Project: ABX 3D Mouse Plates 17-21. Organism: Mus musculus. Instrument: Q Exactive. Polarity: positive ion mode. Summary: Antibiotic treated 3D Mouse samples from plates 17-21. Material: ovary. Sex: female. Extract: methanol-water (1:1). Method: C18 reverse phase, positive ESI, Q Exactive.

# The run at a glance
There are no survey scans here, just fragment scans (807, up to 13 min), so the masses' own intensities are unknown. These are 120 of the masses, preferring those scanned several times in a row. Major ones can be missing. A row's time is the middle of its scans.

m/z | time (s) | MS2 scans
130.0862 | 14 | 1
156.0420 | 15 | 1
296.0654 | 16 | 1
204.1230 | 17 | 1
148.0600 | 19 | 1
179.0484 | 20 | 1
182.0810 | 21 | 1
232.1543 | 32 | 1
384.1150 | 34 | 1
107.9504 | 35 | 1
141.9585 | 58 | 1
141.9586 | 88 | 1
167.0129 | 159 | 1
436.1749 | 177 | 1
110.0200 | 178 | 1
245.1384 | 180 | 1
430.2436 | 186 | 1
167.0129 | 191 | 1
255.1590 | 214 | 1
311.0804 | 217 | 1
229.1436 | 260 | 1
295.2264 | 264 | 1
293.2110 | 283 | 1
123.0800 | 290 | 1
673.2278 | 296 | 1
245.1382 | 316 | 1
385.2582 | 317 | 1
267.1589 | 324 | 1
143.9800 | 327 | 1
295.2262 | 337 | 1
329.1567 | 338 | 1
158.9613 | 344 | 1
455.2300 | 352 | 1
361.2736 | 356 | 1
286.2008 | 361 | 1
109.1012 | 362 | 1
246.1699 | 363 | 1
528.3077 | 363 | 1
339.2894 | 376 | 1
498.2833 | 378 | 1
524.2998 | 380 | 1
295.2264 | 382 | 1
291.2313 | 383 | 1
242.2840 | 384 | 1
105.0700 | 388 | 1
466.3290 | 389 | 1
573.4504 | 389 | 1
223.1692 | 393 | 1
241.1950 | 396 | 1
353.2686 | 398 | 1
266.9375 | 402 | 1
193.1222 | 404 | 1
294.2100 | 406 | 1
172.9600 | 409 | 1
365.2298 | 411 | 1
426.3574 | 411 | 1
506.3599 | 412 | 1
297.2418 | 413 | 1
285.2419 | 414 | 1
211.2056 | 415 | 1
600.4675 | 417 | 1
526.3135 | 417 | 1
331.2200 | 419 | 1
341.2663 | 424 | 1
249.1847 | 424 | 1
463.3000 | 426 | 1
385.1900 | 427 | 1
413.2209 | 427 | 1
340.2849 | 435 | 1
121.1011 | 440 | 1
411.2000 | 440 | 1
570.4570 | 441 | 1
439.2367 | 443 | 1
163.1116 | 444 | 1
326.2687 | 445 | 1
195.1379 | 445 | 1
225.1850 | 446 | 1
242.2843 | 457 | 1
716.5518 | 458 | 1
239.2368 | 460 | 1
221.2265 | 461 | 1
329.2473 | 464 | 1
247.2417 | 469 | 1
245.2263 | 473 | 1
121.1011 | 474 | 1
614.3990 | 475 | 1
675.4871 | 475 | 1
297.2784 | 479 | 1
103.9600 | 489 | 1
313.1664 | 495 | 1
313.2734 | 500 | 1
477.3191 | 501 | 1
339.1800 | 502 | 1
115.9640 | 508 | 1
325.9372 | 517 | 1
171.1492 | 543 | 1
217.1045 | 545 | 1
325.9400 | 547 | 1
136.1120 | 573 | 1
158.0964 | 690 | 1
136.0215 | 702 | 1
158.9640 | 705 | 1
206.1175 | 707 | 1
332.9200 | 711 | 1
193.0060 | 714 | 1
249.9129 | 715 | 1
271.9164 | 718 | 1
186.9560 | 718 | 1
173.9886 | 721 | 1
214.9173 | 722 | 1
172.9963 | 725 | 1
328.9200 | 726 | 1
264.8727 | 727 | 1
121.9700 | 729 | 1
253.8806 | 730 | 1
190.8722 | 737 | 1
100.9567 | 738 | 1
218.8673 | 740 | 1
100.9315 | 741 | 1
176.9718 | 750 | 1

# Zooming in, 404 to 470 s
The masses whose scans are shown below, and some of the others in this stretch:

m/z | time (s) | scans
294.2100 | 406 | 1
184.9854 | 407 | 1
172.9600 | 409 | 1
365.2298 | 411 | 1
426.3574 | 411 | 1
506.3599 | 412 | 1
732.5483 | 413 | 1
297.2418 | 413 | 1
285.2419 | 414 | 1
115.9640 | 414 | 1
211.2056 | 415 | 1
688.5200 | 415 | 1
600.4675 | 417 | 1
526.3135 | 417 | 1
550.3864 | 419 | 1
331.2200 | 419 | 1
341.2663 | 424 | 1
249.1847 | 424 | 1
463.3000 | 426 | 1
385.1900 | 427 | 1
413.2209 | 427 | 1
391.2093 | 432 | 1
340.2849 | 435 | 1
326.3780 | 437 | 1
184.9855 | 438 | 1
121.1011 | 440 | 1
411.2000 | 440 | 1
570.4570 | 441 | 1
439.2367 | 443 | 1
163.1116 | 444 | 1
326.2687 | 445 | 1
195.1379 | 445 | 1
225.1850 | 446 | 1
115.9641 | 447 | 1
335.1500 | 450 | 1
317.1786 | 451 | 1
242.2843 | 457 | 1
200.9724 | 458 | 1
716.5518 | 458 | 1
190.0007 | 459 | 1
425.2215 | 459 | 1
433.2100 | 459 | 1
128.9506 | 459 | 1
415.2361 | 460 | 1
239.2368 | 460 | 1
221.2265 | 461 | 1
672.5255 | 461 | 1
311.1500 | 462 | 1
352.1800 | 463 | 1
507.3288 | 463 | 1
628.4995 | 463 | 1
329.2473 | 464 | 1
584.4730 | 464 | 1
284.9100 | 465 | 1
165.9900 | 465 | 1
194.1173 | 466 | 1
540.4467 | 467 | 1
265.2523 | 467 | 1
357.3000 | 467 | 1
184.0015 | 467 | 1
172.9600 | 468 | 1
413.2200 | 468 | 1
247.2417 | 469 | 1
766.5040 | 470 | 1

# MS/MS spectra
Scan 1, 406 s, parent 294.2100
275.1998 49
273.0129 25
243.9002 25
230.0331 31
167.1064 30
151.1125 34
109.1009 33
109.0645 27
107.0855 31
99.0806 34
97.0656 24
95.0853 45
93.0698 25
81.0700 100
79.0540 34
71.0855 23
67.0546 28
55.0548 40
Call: Small ions: 93.0698 C7H9+, 81.0700 C6H9+, 79.0540 C6H7+, 71.0855 C5H11+, 67.0546 C5H7+, 55.0548 C4H7+. No confident formula. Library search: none.

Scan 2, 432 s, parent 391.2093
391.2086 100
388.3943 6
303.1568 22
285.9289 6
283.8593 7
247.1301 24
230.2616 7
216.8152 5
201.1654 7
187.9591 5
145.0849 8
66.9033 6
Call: Tentative composition C20H32NaO6+. (p = 0.86).
Fragment ions:
- 145.0849: C7H13O3+
- 247.1301: C13H20NaO3+
- 303.1568: C16H24NaO4+ (loss of C4H8O2)
- 391.2086: C20H32NaO6+ precursor

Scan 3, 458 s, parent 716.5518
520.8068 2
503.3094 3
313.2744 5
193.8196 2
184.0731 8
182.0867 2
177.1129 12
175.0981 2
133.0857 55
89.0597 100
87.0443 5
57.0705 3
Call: Likely formula C36H74O12 ([M+NH4]+, ion C36H78NO12+). (p = 0.75). Likely class: Organooxygen compounds.
Structure candidates for C36H74O12 [M+NH4]+, most likely first:
- CCCCCCCCCCCCCCOCCOCCOCCOCCOCCOCCOCCOCCOCCOCCOCCO (46%)
- other (54%)
Fragment ions:
- 87.0443: C4H7O2+
- 89.0597: C4H9O2+
- 133.0857: C6H13O3+
- 177.1129: C8H17O4+
- 313.2744: C19H37O3+

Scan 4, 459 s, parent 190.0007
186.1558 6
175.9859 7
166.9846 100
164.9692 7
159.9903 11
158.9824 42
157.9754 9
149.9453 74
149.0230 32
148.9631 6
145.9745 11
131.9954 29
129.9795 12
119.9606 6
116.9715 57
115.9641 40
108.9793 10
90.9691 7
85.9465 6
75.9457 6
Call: Likely inorganic or metal-containing ion. (p = 0.80)

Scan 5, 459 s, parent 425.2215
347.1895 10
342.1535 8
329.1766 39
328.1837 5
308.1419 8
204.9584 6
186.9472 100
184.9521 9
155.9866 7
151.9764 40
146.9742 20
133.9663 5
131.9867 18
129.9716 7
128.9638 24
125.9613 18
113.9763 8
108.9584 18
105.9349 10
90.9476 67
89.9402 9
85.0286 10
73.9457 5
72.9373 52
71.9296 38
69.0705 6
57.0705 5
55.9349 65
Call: Small ions: 85.0286 C4H5O2+, 69.0705 C5H9+. No confident formula. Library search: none.

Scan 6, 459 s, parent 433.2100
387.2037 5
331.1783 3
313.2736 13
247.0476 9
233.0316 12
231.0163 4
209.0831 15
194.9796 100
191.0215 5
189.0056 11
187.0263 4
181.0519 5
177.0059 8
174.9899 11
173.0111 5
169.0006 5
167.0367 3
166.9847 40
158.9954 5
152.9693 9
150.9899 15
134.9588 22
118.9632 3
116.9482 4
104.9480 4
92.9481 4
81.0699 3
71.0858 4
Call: Tentative formulas, best first: C20H34ClN2O6+, score 0.09. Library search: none.

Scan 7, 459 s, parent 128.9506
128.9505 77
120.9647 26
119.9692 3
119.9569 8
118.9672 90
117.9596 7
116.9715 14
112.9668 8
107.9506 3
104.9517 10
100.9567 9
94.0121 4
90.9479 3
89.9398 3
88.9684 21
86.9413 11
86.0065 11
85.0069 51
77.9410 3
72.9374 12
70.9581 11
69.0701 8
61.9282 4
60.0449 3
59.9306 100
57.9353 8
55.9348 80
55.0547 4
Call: Likely inorganic or metal-containing ion. (p = 0.80)

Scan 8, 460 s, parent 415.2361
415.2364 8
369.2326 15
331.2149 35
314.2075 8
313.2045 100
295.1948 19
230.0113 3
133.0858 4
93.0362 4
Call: Tentative formulas, best first: C19H35N4O4S+, score 0.14. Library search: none.

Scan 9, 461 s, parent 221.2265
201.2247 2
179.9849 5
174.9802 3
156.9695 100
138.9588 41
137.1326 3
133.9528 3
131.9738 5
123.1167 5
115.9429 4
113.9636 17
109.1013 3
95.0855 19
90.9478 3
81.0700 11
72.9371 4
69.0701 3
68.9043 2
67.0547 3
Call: Ion formula C16H29+; adduct and structure open. This scan alone may not settle the call. Some main peaks are unassigned, so the spectrum may be mixed.

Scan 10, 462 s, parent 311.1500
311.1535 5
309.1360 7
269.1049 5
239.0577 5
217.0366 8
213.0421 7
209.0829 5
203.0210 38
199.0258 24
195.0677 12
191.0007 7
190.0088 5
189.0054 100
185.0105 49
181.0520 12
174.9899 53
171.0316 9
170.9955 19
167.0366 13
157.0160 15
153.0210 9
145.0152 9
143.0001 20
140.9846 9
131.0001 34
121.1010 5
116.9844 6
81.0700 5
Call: Small ions: 121.1010 C9H13+, 81.0700 C6H9+. No confident formula. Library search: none.

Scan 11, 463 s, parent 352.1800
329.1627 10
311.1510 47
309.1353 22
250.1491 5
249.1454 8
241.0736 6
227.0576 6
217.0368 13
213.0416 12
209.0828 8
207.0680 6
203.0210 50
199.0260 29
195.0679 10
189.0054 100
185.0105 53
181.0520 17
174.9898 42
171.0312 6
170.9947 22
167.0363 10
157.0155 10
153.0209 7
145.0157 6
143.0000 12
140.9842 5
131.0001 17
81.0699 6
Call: Likely metal adduct ion. (p = 0.76)

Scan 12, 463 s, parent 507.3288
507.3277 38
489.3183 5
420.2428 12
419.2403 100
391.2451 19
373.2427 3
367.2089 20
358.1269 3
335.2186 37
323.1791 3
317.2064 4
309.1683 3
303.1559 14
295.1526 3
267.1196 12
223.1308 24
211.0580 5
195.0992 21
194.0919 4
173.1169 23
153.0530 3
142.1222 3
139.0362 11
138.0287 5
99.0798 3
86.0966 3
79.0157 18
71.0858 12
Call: Tentative composition C27H48NaO7+. Another ion of the same compound would help confirm this. (p = 0.64).
Fragment ions:
- 71.0858: C5H11+
- 79.0157: C3H4NaO+
- 139.0362: C5H8NaO3+
- 173.1169: C9H17O3+
- 195.0992: C9H16NaO3+
- 211.0580: C8H12NaO5+
- 223.1308: C11H20NaO3+
- 267.1196: C12H20NaO5+
- 303.1559: C16H24NaO4+
- 335.2186: C18H32NaO4+
- 367.2089: C18H32NaO6+
- 391.2451: C21H36NaO5+
- 419.2403: C22H36NaO6+ (loss of C5H12O)
- 489.3183: C27H46NaO6+ (loss of H2O)
- 507.3277: C27H48NaO7+ precursor

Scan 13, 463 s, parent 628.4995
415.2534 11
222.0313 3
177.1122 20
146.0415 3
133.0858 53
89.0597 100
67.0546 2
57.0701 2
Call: [M+NH4]+ of C32H66O10; a weak lead is CCCCCCCCCCCCCCOCCOCCOCCOCCOCCOCCOCCOCCOCCO or something close to it. (p = 0.66). Likely class: Organooxygen compounds.
Fragment ions:
- 89.0597: C4H9O2+
- 133.0858: C6H13O3+
- 177.1122: C8H17O4+
- 415.2534: C18H39O10+

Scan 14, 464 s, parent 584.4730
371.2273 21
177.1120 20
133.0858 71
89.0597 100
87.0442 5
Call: [M+NH4]+ of C30H62O9; a weak lead is CCCCCCCCCCCCCCOCCOCCOCCOCCOCCOCCOCCOCCO or something close to it. (p = 0.60). Likely class: Organooxygen compounds.
Fragment ions:
- 87.0442: C4H7O2+
- 89.0597: C4H9O2+
- 133.0858: C6H13O3+
- 177.1120: C8H17O4+
- 371.2273: C16H35O9+

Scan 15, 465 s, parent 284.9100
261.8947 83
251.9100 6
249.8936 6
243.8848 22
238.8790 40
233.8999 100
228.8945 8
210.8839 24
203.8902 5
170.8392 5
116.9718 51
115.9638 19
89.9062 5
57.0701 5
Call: Likely inorganic or metal-containing ion. (p = 0.80)

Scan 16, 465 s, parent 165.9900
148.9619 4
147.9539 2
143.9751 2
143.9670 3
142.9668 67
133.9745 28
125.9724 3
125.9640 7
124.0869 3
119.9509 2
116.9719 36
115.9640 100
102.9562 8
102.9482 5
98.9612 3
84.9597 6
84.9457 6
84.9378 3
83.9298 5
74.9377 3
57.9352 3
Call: Likely inorganic or metal-containing ion. (p = 0.80)

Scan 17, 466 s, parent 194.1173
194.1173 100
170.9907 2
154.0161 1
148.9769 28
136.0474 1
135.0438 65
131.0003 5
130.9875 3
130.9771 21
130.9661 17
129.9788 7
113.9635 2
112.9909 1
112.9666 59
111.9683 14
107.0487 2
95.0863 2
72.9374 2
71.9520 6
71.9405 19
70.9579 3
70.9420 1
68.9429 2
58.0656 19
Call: Tentatively (4-carboxyphenyl)methyl-trimethylazanium, C[N+](C)(C)Cc1ccc(C(=O)O)cc1 (C11H16NO2, [M]+).

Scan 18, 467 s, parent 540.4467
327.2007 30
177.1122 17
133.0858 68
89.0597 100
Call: [M+NH4]+ of C28H58O8; a weak lead is CCCCCCCCCCCCCCOCCOCCOCCOCCOCCOCCOCCO or something close to it. (p = 0.61). Likely class: Organooxygen compounds.
Fragment ions:
- 327.2007: C14H31O8+

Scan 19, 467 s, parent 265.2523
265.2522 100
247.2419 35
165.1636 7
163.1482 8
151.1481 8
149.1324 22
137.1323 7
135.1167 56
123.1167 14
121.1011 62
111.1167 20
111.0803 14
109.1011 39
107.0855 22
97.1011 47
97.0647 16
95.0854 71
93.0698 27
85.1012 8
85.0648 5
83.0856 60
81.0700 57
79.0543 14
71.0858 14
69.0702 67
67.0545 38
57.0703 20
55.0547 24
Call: Ion formula C18H33O+; adduct and structure open. (p = 1.00). Likely class: Fatty Acyls.
Fragment ions:
- 55.0547: C4H7+
- 57.0703: C4H9+
- 67.0545: C5H7+
- 69.0702: C5H9+
- 71.0858: C5H11+
- 79.0543: C6H7+
- 81.0700: C6H9+
- 83.0856: C6H11+
- 85.0648: C5H9O+
- 85.1012: C6H13+
- 93.0698: C7H9+
- 95.0854: C7H11+
- 97.0647: C6H9O+
- 97.1011: C7H13+
- 107.0855: C8H11+
- 109.1011: C8H13+
- 111.0803: C7H11O+
- 111.1167: C8H15+
- 121.1011: C9H13+
- 123.1167: C9H15+
- 135.1167: C10H15+
- 137.1323: C10H17+
- 149.1324: C11H17+
- 151.1481: C11H19+
- 163.1482: C12H19+
- 165.1636: C12H21+
- 247.2419: C18H31+ (loss of H2O)
- 265.2522: C18H33O+ precursor

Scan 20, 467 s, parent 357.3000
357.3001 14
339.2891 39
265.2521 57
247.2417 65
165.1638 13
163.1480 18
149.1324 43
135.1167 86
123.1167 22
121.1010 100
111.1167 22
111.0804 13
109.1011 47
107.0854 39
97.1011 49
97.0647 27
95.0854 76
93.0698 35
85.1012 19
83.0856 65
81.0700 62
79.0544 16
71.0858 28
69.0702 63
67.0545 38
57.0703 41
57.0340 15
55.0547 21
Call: Tentatively the lipid MG 18:1 (C21H40O4, [M+H]+). (p = 0.51).
Fragment ions:
- 55.0547: C4H7+
- 57.0340: C3H5O+
- 57.0703: C4H9+
- 67.0545: C5H7+
- 69.0702: C5H9+
- 71.0858: C5H11+
- 79.0544: C6H7+
- 81.0700: C6H9+
- 83.0856: C6H11+
- 85.1012: C6H13+
- 93.0698: C7H9+
- 95.0854: C7H11+
- 97.0647: C6H9O+
- 97.1011: C7H13+
- 107.0854: C8H11+
- 109.1011: C8H13+
- 111.0804: C7H11O+
- 111.1167: C8H15+
- 121.1010: C9H13+
- 123.1167: C9H15+
- 135.1167: C10H15+
- 149.1324: C11H17+
- 163.1480: C12H19+
- 165.1638: C12H21+
- 247.2417: C18H31+
- 265.2521: C18H33O+ (loss of C3H8O3)
- 339.2891: C21H39O3+ (loss of H2O)
- 357.3001: C21H41O4+ precursor

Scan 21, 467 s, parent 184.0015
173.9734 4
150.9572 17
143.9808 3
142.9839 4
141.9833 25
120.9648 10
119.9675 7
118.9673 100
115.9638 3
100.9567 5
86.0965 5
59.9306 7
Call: Likely inorganic or metal-containing ion. (p = 0.80)

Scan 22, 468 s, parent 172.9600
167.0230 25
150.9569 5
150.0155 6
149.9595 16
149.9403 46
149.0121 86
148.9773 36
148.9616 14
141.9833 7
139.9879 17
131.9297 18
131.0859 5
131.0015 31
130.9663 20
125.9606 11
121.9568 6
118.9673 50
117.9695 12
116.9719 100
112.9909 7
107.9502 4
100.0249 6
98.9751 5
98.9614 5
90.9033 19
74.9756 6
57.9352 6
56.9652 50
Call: Likely inorganic or metal-containing ion. This scan alone may not settle the call. (p = 0.78)

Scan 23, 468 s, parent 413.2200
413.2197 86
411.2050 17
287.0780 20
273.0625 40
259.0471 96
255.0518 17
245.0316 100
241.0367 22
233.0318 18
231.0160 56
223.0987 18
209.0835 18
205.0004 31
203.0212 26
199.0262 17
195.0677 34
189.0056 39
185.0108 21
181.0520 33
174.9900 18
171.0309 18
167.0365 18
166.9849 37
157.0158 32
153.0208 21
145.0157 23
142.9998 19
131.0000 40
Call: No confident formula. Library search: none.

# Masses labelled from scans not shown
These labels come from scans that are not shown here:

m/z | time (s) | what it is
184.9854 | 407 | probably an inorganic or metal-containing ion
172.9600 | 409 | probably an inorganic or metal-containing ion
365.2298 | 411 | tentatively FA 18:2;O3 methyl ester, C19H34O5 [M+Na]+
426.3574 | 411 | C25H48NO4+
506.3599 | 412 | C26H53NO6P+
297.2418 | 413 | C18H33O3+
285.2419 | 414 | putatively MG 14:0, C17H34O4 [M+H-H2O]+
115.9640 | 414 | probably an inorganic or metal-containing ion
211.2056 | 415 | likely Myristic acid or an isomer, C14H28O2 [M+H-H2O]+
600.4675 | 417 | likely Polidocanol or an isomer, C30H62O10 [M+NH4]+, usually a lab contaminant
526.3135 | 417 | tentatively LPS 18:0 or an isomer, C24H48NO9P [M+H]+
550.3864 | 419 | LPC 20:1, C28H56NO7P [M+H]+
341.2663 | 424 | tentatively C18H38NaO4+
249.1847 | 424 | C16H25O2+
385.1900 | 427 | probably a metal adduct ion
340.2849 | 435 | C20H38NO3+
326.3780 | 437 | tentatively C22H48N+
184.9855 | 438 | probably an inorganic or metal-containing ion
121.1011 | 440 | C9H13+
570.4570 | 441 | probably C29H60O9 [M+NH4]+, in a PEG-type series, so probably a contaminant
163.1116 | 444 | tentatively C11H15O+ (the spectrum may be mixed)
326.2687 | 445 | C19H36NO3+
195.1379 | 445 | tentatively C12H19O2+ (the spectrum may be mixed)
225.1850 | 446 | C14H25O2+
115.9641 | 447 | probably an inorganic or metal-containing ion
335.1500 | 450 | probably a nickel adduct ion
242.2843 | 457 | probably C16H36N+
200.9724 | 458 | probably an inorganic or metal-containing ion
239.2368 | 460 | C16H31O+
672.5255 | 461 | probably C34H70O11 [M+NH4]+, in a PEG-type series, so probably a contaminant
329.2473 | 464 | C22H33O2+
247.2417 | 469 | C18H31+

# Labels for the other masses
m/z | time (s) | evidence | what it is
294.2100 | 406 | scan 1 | unknown
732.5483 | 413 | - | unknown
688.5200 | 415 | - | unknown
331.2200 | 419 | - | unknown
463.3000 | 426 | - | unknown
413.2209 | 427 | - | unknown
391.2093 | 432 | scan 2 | tentatively C20H32NaO6+
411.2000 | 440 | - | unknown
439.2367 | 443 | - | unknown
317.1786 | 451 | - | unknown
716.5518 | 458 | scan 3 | probably C36H74O12 [M+NH4]+, in a PEG-type series, so probably a contaminant
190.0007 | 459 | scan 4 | probably an inorganic or metal-containing ion
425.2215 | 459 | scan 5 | unknown
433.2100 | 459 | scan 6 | unknown
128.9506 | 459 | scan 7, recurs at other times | probably an inorganic or metal-containing ion (perhaps background, or a peak's tail)
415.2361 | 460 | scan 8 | unknown
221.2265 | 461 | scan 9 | probably C16H29+ (the spectrum may be mixed)
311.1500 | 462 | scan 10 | unknown
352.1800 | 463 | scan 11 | probably a metal adduct ion
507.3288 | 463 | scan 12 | tentatively C27H48NaO7+
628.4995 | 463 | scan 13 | tentatively CCCCCCCCCCCCCCOCCOCCOCCOCCOCCOCCOCCOCCOCCO or an isomer, C32H66O10 [M+NH4]+, usually a lab contaminant
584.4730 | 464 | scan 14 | tentatively CCCCCCCCCCCCCCOCCOCCOCCOCCOCCOCCOCCOCCO or an isomer, C30H62O9 [M+NH4]+, usually a lab contaminant
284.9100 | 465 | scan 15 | probably an inorganic or metal-containing ion
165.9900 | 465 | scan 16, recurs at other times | probably an inorganic or metal-containing ion (perhaps background, or a peak's tail)
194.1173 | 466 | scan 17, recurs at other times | tentatively (4-carboxyphenyl)methyl-trimethylazanium, C11H16NO2 [M]+, usually a lab contaminant (perhaps background, or a peak's tail)
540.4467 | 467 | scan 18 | tentatively CCCCCCCCCCCCCCOCCOCCOCCOCCOCCOCCOCCO or an isomer, C28H58O8 [M+NH4]+, usually a lab contaminant
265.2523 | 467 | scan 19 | C18H33O+
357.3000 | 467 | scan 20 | tentatively MG 18:1, C21H40O4 [M+H]+
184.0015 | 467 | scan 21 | probably an inorganic or metal-containing ion
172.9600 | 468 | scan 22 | probably an inorganic or metal-containing ion
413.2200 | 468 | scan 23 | unknown
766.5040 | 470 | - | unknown